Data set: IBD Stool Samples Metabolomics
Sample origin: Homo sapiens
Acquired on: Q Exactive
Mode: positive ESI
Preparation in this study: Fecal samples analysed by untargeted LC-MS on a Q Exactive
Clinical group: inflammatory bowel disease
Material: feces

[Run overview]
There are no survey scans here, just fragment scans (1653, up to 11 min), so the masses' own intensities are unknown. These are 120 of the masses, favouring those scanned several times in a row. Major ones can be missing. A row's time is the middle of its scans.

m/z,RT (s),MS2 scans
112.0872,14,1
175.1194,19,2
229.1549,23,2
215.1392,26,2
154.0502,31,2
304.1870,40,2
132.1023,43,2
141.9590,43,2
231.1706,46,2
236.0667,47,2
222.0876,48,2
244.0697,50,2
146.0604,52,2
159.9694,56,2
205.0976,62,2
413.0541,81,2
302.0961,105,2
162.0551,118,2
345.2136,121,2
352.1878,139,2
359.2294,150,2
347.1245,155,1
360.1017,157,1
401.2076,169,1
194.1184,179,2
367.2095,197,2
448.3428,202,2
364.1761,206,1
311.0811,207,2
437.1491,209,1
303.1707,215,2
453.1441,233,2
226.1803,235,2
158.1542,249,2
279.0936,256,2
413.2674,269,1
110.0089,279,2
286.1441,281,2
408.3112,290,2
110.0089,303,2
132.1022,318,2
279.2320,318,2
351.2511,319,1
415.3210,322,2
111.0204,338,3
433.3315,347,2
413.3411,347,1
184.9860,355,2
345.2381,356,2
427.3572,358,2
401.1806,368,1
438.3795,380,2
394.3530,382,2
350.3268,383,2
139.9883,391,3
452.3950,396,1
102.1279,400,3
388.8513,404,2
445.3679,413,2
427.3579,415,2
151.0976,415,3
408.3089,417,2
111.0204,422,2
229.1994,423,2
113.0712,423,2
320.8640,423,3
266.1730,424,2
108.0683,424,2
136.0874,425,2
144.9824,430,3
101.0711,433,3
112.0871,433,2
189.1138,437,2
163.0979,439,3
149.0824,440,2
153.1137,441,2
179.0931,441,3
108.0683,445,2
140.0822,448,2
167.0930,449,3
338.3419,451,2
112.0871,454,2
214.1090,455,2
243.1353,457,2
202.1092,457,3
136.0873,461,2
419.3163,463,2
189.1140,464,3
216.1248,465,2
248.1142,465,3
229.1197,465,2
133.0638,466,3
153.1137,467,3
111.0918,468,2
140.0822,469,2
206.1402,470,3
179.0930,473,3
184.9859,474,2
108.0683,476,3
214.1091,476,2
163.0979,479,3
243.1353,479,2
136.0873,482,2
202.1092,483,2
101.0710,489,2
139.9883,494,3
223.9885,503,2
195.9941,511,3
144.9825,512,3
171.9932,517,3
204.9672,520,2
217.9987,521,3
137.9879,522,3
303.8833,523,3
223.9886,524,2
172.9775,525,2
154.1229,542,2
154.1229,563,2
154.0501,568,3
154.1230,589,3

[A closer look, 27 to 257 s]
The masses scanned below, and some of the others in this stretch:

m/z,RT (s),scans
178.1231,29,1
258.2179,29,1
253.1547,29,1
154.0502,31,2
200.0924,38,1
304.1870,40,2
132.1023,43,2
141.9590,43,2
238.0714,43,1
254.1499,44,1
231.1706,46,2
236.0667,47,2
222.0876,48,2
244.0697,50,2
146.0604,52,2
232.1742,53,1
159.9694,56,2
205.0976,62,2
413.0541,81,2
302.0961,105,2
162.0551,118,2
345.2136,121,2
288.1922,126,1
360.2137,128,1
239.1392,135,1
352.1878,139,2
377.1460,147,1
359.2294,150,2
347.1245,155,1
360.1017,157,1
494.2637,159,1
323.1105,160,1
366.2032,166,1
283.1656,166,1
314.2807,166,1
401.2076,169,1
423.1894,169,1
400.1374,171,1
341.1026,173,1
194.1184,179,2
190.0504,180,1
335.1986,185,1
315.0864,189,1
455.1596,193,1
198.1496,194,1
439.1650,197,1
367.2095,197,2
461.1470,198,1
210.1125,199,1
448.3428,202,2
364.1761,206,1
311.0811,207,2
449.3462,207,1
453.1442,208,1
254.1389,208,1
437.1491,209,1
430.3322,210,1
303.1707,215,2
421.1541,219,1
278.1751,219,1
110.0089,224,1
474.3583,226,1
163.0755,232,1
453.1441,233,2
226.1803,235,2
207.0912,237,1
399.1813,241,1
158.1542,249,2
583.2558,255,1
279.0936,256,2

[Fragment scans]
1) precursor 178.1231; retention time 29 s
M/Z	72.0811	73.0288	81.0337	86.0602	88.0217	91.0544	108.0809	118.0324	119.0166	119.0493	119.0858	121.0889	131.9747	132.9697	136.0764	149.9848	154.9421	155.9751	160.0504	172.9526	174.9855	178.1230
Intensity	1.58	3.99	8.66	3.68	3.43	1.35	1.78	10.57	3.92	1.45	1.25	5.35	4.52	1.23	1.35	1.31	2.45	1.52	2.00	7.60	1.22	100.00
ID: Best ion formula, uncertain: C11H16NO+.

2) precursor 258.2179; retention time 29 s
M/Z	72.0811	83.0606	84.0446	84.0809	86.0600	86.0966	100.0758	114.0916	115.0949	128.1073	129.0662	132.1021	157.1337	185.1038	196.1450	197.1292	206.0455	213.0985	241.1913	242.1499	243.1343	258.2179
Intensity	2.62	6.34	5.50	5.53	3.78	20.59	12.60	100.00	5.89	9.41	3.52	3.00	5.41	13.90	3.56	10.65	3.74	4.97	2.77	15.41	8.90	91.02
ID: Likely formula C13H27N3O2 ([M+H]+, ion C13H28N3O2+).
Assigned peaks: m/z 258.2179 precursor; m/z 157.1337 C8H17N2O+ (loss of C5H11NO); m/z 128.1073 C7H14NO+ (loss of C6H14N2O); m/z 114.0916 C6H12NO+ (loss of C7H16N2O); m/z 100.0758 C5H10NO+ (loss of C8H18N2O); m/z 86.0966 C5H12N+ (loss of C8H16N2O2); m/z 84.0809 C5H10N+ (loss of C8H18N2O2); m/z 84.0446 C4H6NO+ (loss of C9H22N2O); m/z 83.0606 C4H7N2+ (loss of C9H21NO2)

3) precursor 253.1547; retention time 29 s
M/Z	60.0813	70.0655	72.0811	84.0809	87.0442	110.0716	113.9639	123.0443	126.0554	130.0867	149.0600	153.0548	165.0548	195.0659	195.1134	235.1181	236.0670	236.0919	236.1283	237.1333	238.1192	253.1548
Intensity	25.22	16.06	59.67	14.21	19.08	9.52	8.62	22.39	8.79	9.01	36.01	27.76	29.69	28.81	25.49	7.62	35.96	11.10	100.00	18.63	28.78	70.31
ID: Tentatively N-(4-aminobutyl)-3-(3,4-dihydroxyphenyl)propanimidic acid, NCCCCNC(=O)CCc1ccc(O)c(O)c1 (C13H20N2O3, [M+H]+).
Chance of each structure for C13H20N2O3 [M+H]+: N-(4-aminobutyl)-3-(3,4-dihydroxyphenyl)propanimidic acid, NCCCCNC(=O)CCc1ccc(O)c(O)c1 (0.70); not listed (0.30)
Assigned peaks: m/z 253.1548 precursor; m/z 236.1283 C13H18NO3+ (loss of NH3); m/z 195.1134 C10H15N2O2+ (loss of C3H6O); m/z 165.0548 C9H9O3+ (loss of C4H12N2); m/z 153.0548 C8H9O3+ (loss of C5H12N2); m/z 149.0600 C9H9O2+ (loss of C4H12N2O); m/z 130.0867 C6H12NO2+ (loss of C7H9NO); m/z 126.0554 C6H8NO2+ (loss of C7H13NO); m/z 123.0443 C7H7O2+ (loss of C6H14N2O); m/z 87.0442 C4H7O2+ (loss of C9H14N2O); m/z 84.0809 C5H10N+ (loss of C8H11NO3); m/z 72.0811 C4H10N+ (loss of C9H11NO3); m/z 70.0655 C4H8N+ (loss of C9H13NO3); m/z 60.0813 C3H10N+ (loss of C10H11NO3)

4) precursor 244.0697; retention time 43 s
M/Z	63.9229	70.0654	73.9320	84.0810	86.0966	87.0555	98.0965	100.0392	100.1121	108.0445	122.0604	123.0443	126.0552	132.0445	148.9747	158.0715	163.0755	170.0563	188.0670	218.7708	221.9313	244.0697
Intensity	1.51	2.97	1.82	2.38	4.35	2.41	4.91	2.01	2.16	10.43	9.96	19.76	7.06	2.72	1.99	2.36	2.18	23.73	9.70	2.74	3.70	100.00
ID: Composition C10H11N3NaO3+; not identified further. Another ion of the same compound would help confirm this.
Assigned peaks: m/z 244.0697 precursor; m/z 170.0563 C6H8N3O3+ (loss of C4H3Na); m/z 158.0715 C9H8N3+ (loss of CH3NaO3); m/z 132.0445 C8H6NO+ (loss of C2H5N2NaO2); m/z 126.0552 C6H8NO2+ (loss of C4H3N2NaO); m/z 123.0443 C7H7O2+ (loss of C3H4N3NaO); m/z 122.0604 C7H8NO+ (loss of C3H3N2NaO2); m/z 108.0445 C6H6NO+ (loss of C4H5N2NaO2); m/z 100.0392 C4H6NO2+ (loss of C6H5N2NaO); m/z 87.0555 C3H7N2O+ (loss of C7H4NNaO2); m/z 70.0654 C4H8N+ (loss of C6H3N2NaO3)

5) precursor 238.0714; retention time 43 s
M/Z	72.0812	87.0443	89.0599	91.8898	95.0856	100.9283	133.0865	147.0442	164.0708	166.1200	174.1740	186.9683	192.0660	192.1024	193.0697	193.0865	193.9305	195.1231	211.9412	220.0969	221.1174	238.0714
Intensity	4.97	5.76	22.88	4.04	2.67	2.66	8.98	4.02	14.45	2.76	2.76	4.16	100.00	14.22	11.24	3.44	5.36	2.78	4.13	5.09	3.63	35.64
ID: Likely formula C11H11NO5 ([M+H]+, ion C11H12NO5+).
Assigned peaks: m/z 238.0714 precursor; m/z 192.0660 C10H10NO3+ (loss of CH2O2); m/z 164.0708 C9H10NO2+ (loss of C2H2O3); m/z 147.0442 C9H7O2+ (loss of C2H5NO3); m/z 87.0443 C4H7O2+ (loss of C7H5NO3)

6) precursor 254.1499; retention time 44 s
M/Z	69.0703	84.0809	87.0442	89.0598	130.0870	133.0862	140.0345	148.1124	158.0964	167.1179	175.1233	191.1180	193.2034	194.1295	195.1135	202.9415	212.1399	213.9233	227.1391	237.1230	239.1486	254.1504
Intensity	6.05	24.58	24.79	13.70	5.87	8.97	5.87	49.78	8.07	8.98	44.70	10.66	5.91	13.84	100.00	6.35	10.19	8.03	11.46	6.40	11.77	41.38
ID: Best ion formula, uncertain: C12H20N3O3+.
Assigned peaks: m/z 254.1504 precursor; m/z 237.1230 C12H17N2O3+ (loss of NH3); m/z 227.1391 C11H19N2O3+ (loss of HCN); m/z 212.1399 C10H18N3O2+ (loss of C2H2O); m/z 195.1135 C10H15N2O2+ (loss of C2H5NO); m/z 194.1295 C10H16N3O+ (loss of C2H4O2); m/z 191.1180 C11H15N2O+ (loss of CH5NO2); m/z 175.1233 C11H15N2+ (loss of CH5NO3); m/z 167.1179 C9H15N2O+ (loss of C3H5NO2); m/z 158.0964 C11H12N+; m/z 148.1124 C10H14N+ (loss of C2H6N2O3); m/z 140.0345 C6H6NO3+ (loss of C6H14N2); m/z 130.0870 C6H12NO2+ (loss of C6H8N2O); m/z 87.0442 C4H7O2+ (loss of C8H13N3O); m/z 84.0809 C5H10N+ (loss of C7H10N2O3); m/z 69.0703 C5H9+ (loss of C7H11N3O3)

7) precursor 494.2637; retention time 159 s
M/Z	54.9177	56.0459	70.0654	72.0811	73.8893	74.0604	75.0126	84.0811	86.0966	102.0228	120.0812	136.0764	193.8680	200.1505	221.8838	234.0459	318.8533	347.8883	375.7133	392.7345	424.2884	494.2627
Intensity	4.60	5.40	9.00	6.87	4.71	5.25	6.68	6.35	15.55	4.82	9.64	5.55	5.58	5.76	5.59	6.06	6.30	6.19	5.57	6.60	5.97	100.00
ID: Composition C26H37N3NaO5+; not identified further. Another ion of the same compound would help confirm this.

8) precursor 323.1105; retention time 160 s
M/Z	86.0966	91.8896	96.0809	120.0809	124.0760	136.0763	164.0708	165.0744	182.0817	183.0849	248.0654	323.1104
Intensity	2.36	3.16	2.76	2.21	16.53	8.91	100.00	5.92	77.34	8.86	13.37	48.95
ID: Fragments with one fitting formula: 136.0763 C8H10NO+, 124.0760 C7H10NO+.

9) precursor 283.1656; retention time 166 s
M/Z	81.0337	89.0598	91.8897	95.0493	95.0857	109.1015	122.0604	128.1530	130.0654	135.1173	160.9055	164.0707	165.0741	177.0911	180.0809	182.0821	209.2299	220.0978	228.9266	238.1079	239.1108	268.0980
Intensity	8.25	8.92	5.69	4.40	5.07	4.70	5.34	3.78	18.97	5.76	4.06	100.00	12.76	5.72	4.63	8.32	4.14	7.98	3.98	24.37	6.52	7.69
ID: Best ion formula, uncertain: C14H23N2O4+.
Assigned peaks: m/z 238.1079 C12H16NO4+ (loss of C2H7N); m/z 220.0978 C12H14NO3+; m/z 182.0821 C9H12NO3+ (loss of C5H11NO); m/z 180.0809 C13H10N+; m/z 177.0911 C11H13O2+ (loss of C3H10N2O2); m/z 164.0707 C9H10NO2+ (loss of C5H13NO2); m/z 135.1173 C10H15+ (loss of C4H8N2O4); m/z 130.0654 C9H8N+; m/z 122.0604 C7H8NO+ (loss of C7H15NO3); m/z 109.1015 C8H13+ (loss of C6H10N2O4); m/z 95.0857 C7H11+ (loss of C7H12N2O4); m/z 95.0493 C6H7O+ (loss of C8H16N2O3); m/z 81.0337 C5H5O+

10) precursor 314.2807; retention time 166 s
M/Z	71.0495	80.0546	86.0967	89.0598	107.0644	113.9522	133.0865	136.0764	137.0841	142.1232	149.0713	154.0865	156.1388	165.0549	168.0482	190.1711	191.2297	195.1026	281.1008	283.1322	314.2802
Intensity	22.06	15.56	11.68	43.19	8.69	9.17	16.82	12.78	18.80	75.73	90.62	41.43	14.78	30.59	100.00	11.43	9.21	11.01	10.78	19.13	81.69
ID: Fragments with one fitting formula: 156.1388 C9H18NO+, 142.1232 C8H16NO+, 89.0598 C4H9O2+, 86.0967 C5H12N+, 71.0495 C4H7O+. Commonly read as 89.0598 (polyethylene glycol unit), though other structures fit.

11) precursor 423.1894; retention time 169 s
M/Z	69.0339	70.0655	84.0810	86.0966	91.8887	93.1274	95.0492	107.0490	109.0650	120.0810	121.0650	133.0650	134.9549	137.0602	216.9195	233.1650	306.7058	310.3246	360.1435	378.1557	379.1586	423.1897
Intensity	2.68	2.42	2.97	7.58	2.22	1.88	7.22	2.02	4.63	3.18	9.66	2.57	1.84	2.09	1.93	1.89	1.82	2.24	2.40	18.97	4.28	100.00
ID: Likely formula C22H28N2O5 ([M+Na]+, ion C22H28N2NaO5+). Another ion of the same compound would help confirm this.
Assigned peaks: m/z 423.1897 precursor; m/z 378.1557 C20H23N2NaO4+•; m/z 233.1650 C14H21N2O+ (loss of C8H7NaO4); m/z 137.0602 C8H9O2+; m/z 133.0650 C9H9O+; m/z 121.0650 C8H9O+; m/z 120.0810 C8H10N+; m/z 109.0650 C7H9O+; m/z 107.0490 C7H7O+; m/z 95.0492 C6H7O+; m/z 86.0966 C5H12N+; m/z 84.0810 C5H10N+; m/z 70.0655 C4H8N+; m/z 69.0339 C4H5O+

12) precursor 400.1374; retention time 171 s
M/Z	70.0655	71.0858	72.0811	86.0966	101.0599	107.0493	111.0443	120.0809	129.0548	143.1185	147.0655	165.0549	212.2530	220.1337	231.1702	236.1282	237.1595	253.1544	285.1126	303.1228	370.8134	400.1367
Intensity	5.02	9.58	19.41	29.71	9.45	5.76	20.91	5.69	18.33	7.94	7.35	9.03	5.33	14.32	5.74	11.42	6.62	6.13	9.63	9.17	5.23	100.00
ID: Best ion formula, uncertain: C19H23NNaO7+. Another ion of the same compound would help confirm this.
Assigned peaks: m/z 400.1367 precursor; m/z 303.1228 C17H19O5+ (loss of C2H4NNaO2); m/z 285.1126 C17H17O4+ (loss of C2H6NNaO3); m/z 236.1282 C13H18NO3+ (loss of C6H5NaO4); m/z 220.1337 C13H18NO2+ (loss of C6H5NaO5); m/z 165.0549 C9H9O3+; m/z 147.0655 C6H11O4+; m/z 129.0548 C6H9O3+; m/z 120.0809 C8H10N+; m/z 111.0443 C6H7O2+; m/z 107.0493 C7H7O+; m/z 101.0599 C5H9O2+; m/z 86.0966 C5H12N+; m/z 72.0811 C4H10N+; m/z 71.0858 C5H11+; m/z 70.0655 C4H8N+

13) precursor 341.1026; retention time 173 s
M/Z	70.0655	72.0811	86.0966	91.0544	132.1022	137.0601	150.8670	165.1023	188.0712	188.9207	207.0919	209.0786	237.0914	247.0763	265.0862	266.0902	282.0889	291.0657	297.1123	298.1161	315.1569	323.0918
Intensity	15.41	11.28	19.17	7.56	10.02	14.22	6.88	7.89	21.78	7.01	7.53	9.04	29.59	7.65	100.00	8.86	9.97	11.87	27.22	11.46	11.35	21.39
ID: Losses from the precursor: H2O to 323.0918, CO2 to 297.1123. Fragments with one fitting formula: 165.1023 C9H13N2O+, 137.0601 C8H9O2+, 132.1022 C6H14NO2+, 91.0544 C7H7+, 86.0966 C5H12N+, 72.0811 C4H10N+, 70.0655 C4H8N+. Commonly read as 86.0966 (leucine or isoleucine immonium), 70.0655 (proline immonium), though other structures fit.

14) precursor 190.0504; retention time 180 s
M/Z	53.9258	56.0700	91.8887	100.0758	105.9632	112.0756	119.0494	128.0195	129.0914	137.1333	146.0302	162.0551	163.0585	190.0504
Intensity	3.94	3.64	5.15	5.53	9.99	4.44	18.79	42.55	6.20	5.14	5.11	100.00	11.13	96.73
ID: Best ion formula, uncertain: C10H8NO3+. Another ion of the same compound would help confirm this.
Assigned peaks: m/z 190.0504 precursor; m/z 162.0551 C9H8NO2+ (loss of CO); m/z 119.0494 C8H7O+ (loss of C2HNO2)

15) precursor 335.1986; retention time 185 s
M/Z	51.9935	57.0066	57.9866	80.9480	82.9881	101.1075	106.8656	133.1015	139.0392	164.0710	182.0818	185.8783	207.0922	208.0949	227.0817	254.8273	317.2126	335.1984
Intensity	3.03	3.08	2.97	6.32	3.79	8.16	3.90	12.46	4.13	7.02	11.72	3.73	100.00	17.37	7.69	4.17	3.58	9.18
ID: Fragments with one fitting formula: 133.1015 C10H13+, 101.1075 C5H13N2+.

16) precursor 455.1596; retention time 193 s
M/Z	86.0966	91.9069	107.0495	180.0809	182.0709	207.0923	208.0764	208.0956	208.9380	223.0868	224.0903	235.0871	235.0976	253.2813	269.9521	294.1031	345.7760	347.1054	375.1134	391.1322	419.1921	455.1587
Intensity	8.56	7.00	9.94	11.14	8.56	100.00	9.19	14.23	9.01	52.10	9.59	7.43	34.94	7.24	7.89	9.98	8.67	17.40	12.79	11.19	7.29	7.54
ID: Best ion formula, uncertain: C22H24ClN6O3+.
Chance of each structure for C22H23ClN6O3 [M+H]+: CCC(O)C(O)c1nc(Cl)c(CO)n1Cc1ccc(-c2ccccc2-c2nn[nH]n2)cc1 (in silico) (0.04); CC(O)C(O)Cc1nc(Cl)c(CO)n1Cc1ccc(-c2ccccc2-c2nn[nH]n2)cc1 (in silico) (0.03); CC(O)CC(O)c1nc(Cl)c(CO)n1Cc1ccc(-c2ccccc2-c2nn[nH]n2)cc1 (in silico) (0.03); not listed (0.90)
Assigned peaks: m/z 455.1587 precursor; m/z 375.1134 C20H16ClN6+; m/z 347.1054 C20H16ClN4+ (loss of C2H8N2O3); m/z 294.1031 C20H12N3+; m/z 235.0976 C14H11N4+; m/z 235.0871 C15H11N2O+; m/z 223.0868 C14H11N2O+; m/z 208.0764 C14H10NO+; m/z 207.0923 C14H11N2+; m/z 180.0809 C13H10N+; m/z 107.0495 C7H7O+; m/z 86.0966 C5H12N+

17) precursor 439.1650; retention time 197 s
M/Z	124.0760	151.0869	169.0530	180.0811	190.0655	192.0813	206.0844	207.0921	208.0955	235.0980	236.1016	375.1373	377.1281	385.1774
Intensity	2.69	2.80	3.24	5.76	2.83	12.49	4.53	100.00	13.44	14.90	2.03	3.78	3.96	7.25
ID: [M+H]+ of C22H23ClN6O2; a weak lead is CC(O)CCc1nc(Cl)c(CO)n1Cc1ccc(-c2ccccc2-c2nn[nH]n2)cc1 or something close to it.
Chance of each structure for C22H23ClN6O2 [M+H]+: CC(O)CCc1nc(Cl)c(CO)n1Cc1ccc(-c2ccccc2-c2nn[nH]n2)cc1 (0.41); CCCC(O)c1nc(Cl)c(CO)n1Cc1ccc(-c2ccccc2-c2nn[nH]n2)cc1 (0.06); not listed (0.53)
Assigned peaks: m/z 385.1774 C22H21N6O+; m/z 235.0980 C14H11N4+; m/z 207.0921 C14H11N2+; m/z 192.0813 C14H10N+; m/z 180.0811 C13H10N+

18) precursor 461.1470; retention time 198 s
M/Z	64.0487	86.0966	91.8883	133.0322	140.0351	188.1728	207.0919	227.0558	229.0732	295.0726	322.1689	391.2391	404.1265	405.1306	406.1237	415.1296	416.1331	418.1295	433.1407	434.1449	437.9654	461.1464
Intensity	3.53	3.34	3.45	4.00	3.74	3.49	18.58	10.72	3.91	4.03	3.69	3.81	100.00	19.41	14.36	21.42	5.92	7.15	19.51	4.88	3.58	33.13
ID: Elutes with scan 17, and the two masses fit one molecule, C22H23ClN6O2, as [M+H]+ there and [M+Na]+ here. Going by this scan only: [M+Na]+ of C22H23ClN6O2; a weak lead is CCCC(O)c1nc(Cl)c(CO)n1Cc1ccc(-c2ccccc2-c2nn[nH]n2)cc1 or something close to it.
Chance of each structure for C22H23ClN6O2 [M+Na]+: CCCC(O)c1nc(Cl)c(CO)n1Cc1ccc(-c2ccccc2-c2nn[nH]n2)cc1 (0.24); CC(O)CCc1nc(Cl)c(CO)n1Cc1ccc(-c2ccccc2-c2nn[nH]n2)cc1 (0.19); CCCCc1nc(Cl)c(C(O)O)n1Cc1ccc(-c2ccccc2-c2nn[nH]n2)cc1 (0.12); not listed (0.45)
Assigned peaks: m/z 461.1464 precursor; m/z 404.1265 C20H20ClN5NaO+ (loss of C2H3NO); m/z 227.0558 C8H13ClN2NaO2+

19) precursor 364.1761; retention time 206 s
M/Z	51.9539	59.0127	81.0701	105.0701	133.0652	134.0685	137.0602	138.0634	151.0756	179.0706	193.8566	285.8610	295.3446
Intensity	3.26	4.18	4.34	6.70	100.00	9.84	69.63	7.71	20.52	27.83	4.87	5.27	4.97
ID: Best ion formula, uncertain: C19H26NO6+.
Assigned peaks: m/z 179.0706 C10H11O3+ (loss of C9H15NO3); m/z 151.0756 C9H11O2+; m/z 137.0602 C8H9O2+; m/z 133.0652 C9H9O+; m/z 105.0701 C8H9+; m/z 81.0701 C6H9+; m/z 59.0127 C2H3O2+

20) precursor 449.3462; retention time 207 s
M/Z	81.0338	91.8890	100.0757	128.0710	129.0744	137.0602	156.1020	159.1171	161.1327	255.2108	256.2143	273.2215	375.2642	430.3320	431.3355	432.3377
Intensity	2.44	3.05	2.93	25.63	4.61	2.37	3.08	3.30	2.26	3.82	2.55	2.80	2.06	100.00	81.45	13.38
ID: Composition C27H46NO4+; not identified further. Likely class: Steroids and steroid derivatives. The selected precursor is its M+1 isotope peak.

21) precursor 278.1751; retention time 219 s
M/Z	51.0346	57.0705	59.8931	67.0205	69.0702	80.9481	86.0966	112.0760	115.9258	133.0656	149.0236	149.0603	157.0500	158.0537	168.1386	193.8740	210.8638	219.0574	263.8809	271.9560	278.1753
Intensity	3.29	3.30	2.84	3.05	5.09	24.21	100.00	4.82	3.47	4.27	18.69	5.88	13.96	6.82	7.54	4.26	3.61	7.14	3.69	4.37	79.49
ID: Likely O=C(CCCCc1ccc(O)c(O)c1)N1CCCCC1 (C16H23NO3, [M+H]+). A better scan would help confirm this.
Chance of each structure for C16H23NO3 [M+H]+: O=C(CCCCc1ccc(O)c(O)c1)N1CCCCC1 (0.72); not listed (0.28)
Assigned peaks: m/z 278.1753 precursor; m/z 168.1386 C10H18NO+ (*CCCCC(=O)N1CCCCC1); m/z 149.0603 C9H9O2+ (loss of C7H15NO); m/z 149.0236 C8H5O3+ (loss of C8H19N); m/z 133.0656 C9H9O+ (loss of C7H15NO2); m/z 112.0760 C6H10NO+ (*C(=O)N1CCCCC1); m/z 86.0966 C5H12N+ (*N1CCCCC1); m/z 69.0702 C5H9+

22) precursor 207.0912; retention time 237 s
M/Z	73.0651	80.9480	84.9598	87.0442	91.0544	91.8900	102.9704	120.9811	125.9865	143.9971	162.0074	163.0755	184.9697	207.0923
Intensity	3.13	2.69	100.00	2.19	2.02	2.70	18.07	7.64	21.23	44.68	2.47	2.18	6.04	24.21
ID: Best ion formula, uncertain: C14H11N2+. Possibly formed in the source. Some main peaks are unassigned, so the spectrum may be mixed.

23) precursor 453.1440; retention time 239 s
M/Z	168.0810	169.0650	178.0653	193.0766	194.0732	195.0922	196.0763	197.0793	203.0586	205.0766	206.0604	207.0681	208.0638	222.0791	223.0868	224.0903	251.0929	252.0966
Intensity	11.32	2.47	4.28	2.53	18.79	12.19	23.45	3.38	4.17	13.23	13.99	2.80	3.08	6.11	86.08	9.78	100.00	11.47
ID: Likely formula C22H21ClN6O3 ([M+H]+, ion C22H22ClN6O3+).
Chance of each structure for C22H21ClN6O3 [M+H]+: CCCCc1nc(Cl)c(C(=O)O)n1Cc1ccc(-c2ccccc2-c2nn[nH]n2)c(O)c1 (in silico) (0.09); CCCCc1nc(Cl)c(C(=O)O)n1Cc1ccc(-c2ccc(O)cc2-c2nn[nH]n2)cc1 (0.08); CCCCc1nc(Cl)c(C(=O)O)n1Cc1ccc(-c2cc(O)ccc2-c2nn[nH]n2)cc1 (in silico) (0.04); not listed (0.79)
Assigned peaks: m/z 251.0929 C14H11N4O+; m/z 223.0868 C14H11N2O+; m/z 222.0791 C11H13ClN3+; m/z 206.0604 C14H8NO+; m/z 205.0766 C14H9N2+; m/z 203.0586 C8H12ClN2O2+; m/z 196.0763 C13H10NO+; m/z 195.0922 C13H11N2+; m/z 194.0732 C11H13ClN+; m/z 178.0653 C13H8N+; m/z 168.0810 C12H10N+

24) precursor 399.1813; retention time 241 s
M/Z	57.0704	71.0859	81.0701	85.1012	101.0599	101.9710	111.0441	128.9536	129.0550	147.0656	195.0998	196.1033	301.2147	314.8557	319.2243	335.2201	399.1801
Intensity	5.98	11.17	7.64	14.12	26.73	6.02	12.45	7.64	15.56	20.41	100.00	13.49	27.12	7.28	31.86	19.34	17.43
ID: Likely formula C18H32O6S ([M+Na]+, ion C18H32NaO6S+). Another ion of the same compound would help confirm this.
Assigned peaks: m/z 399.1801 precursor; m/z 335.2201 C18H32NaO4+ (loss of O2S); m/z 319.2243 C18H32NaO3+ (loss of SO3); m/z 301.2147 C18H30NaO2+ (loss of H2O4S); m/z 195.0998 C9H16NaO3+; m/z 147.0656 C6H11O4+; m/z 129.0550 C6H9O3+; m/z 111.0441 C6H7O2+; m/z 101.0599 C5H9O2+; m/z 85.1012 C6H13+; m/z 81.0701 C6H9+; m/z 71.0859 C5H11+; m/z 57.0704 C4H9+

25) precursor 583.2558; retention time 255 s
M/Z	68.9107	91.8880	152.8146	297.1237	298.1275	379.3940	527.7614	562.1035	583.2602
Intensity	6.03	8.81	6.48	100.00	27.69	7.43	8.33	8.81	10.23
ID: Likely formula C33H34N4O6 ([M+H]+, ion C33H35N4O6+).
Assigned peaks: m/z 583.2602 precursor; m/z 297.1237 C17H17N2O3+

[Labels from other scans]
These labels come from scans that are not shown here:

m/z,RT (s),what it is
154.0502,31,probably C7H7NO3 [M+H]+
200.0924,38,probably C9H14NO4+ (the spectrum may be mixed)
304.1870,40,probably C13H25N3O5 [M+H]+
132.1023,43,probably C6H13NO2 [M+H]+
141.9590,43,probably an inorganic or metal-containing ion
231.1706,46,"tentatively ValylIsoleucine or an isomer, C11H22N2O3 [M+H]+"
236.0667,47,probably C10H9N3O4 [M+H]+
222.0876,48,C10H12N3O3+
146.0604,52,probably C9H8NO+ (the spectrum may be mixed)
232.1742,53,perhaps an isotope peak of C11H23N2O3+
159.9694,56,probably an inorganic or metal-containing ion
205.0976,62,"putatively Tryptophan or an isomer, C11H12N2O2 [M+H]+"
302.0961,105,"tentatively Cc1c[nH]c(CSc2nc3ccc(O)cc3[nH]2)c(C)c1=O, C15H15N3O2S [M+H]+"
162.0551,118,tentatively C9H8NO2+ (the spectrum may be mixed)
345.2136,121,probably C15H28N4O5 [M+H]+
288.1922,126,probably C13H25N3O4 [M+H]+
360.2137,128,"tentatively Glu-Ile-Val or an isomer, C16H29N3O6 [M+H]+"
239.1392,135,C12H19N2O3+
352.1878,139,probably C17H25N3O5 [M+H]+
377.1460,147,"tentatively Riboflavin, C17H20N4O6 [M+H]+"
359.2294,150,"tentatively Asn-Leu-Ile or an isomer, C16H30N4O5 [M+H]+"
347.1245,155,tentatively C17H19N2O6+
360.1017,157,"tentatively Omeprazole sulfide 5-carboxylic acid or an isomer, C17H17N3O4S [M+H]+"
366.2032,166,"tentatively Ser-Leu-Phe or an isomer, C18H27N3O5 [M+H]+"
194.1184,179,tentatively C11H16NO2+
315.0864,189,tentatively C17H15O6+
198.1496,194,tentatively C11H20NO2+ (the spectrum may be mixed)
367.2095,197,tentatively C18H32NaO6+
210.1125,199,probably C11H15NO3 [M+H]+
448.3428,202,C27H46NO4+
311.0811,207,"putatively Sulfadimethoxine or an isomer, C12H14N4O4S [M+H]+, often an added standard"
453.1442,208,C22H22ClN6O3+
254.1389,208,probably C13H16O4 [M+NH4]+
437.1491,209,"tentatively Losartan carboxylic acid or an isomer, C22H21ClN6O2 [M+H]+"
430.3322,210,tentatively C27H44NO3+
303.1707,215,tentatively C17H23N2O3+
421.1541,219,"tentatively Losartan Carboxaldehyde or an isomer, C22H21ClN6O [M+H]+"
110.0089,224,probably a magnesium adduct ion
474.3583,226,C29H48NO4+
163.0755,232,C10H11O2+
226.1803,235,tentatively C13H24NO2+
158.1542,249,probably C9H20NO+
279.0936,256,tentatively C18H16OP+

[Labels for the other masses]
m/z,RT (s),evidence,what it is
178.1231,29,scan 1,tentatively C11H16NO+
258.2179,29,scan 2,probably C13H27N3O2 [M+H]+
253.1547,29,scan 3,"tentatively N-(4-aminobutyl)-3-(3,4-dihydroxyphenyl)propanimidic acid, C13H20N2O3 [M+H]+"
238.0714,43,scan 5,probably C11H11NO5 [M+H]+
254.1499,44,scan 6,tentatively C12H20N3O3+
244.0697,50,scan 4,probably C10H11N3NaO3+
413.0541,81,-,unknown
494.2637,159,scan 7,probably C26H37N3NaO5+
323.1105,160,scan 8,unknown
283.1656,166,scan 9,tentatively C14H23N2O4+
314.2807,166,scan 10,unknown
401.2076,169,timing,probably [M+H]+ of the molecule that gives 423.1894 (C22H28N2O5)
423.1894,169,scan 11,probably C22H28N2O5 [M+Na]+
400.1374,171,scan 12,tentatively C19H23NNaO7+
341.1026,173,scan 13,unknown
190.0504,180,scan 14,tentatively C10H8NO3+
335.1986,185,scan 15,unknown
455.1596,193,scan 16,tentatively C22H24ClN6O3+
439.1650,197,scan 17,"tentatively CC(O)CCc1nc(Cl)c(CO)n1Cc1ccc(-c2ccccc2-c2nn[nH]n2)cc1 or an isomer, C22H23ClN6O2 [M+H]+"
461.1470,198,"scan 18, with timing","tentatively CCCC(O)c1nc(Cl)c(CO)n1Cc1ccc(-c2ccccc2-c2nn[nH]n2)cc1 or an isomer, C22H23ClN6O2 [M+Na]+, though it may just be [M+Na]+ of the molecule that gives 439.1650 (C22H23ClN6O2)"
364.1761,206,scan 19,tentatively C19H26NO6+
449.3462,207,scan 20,perhaps an isotope peak of C27H46NO4+
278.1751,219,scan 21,"likely O=C(CCCCc1ccc(O)c(O)c1)N1CCCCC1, C16H23NO3 [M+H]+"
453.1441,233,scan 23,probably C22H21ClN6O3 [M+H]+
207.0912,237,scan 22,tentatively C14H11N2+ (the spectrum may be mixed)
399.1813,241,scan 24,probably C18H32O6S [M+Na]+
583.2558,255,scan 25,probably C33H34N4O6 [M+H]+

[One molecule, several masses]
- At 169 s, 2 masses probably come from one molecule, C22H28N2O5: 423.1894 [M+Na]+ and 401.2076 [M+H]+.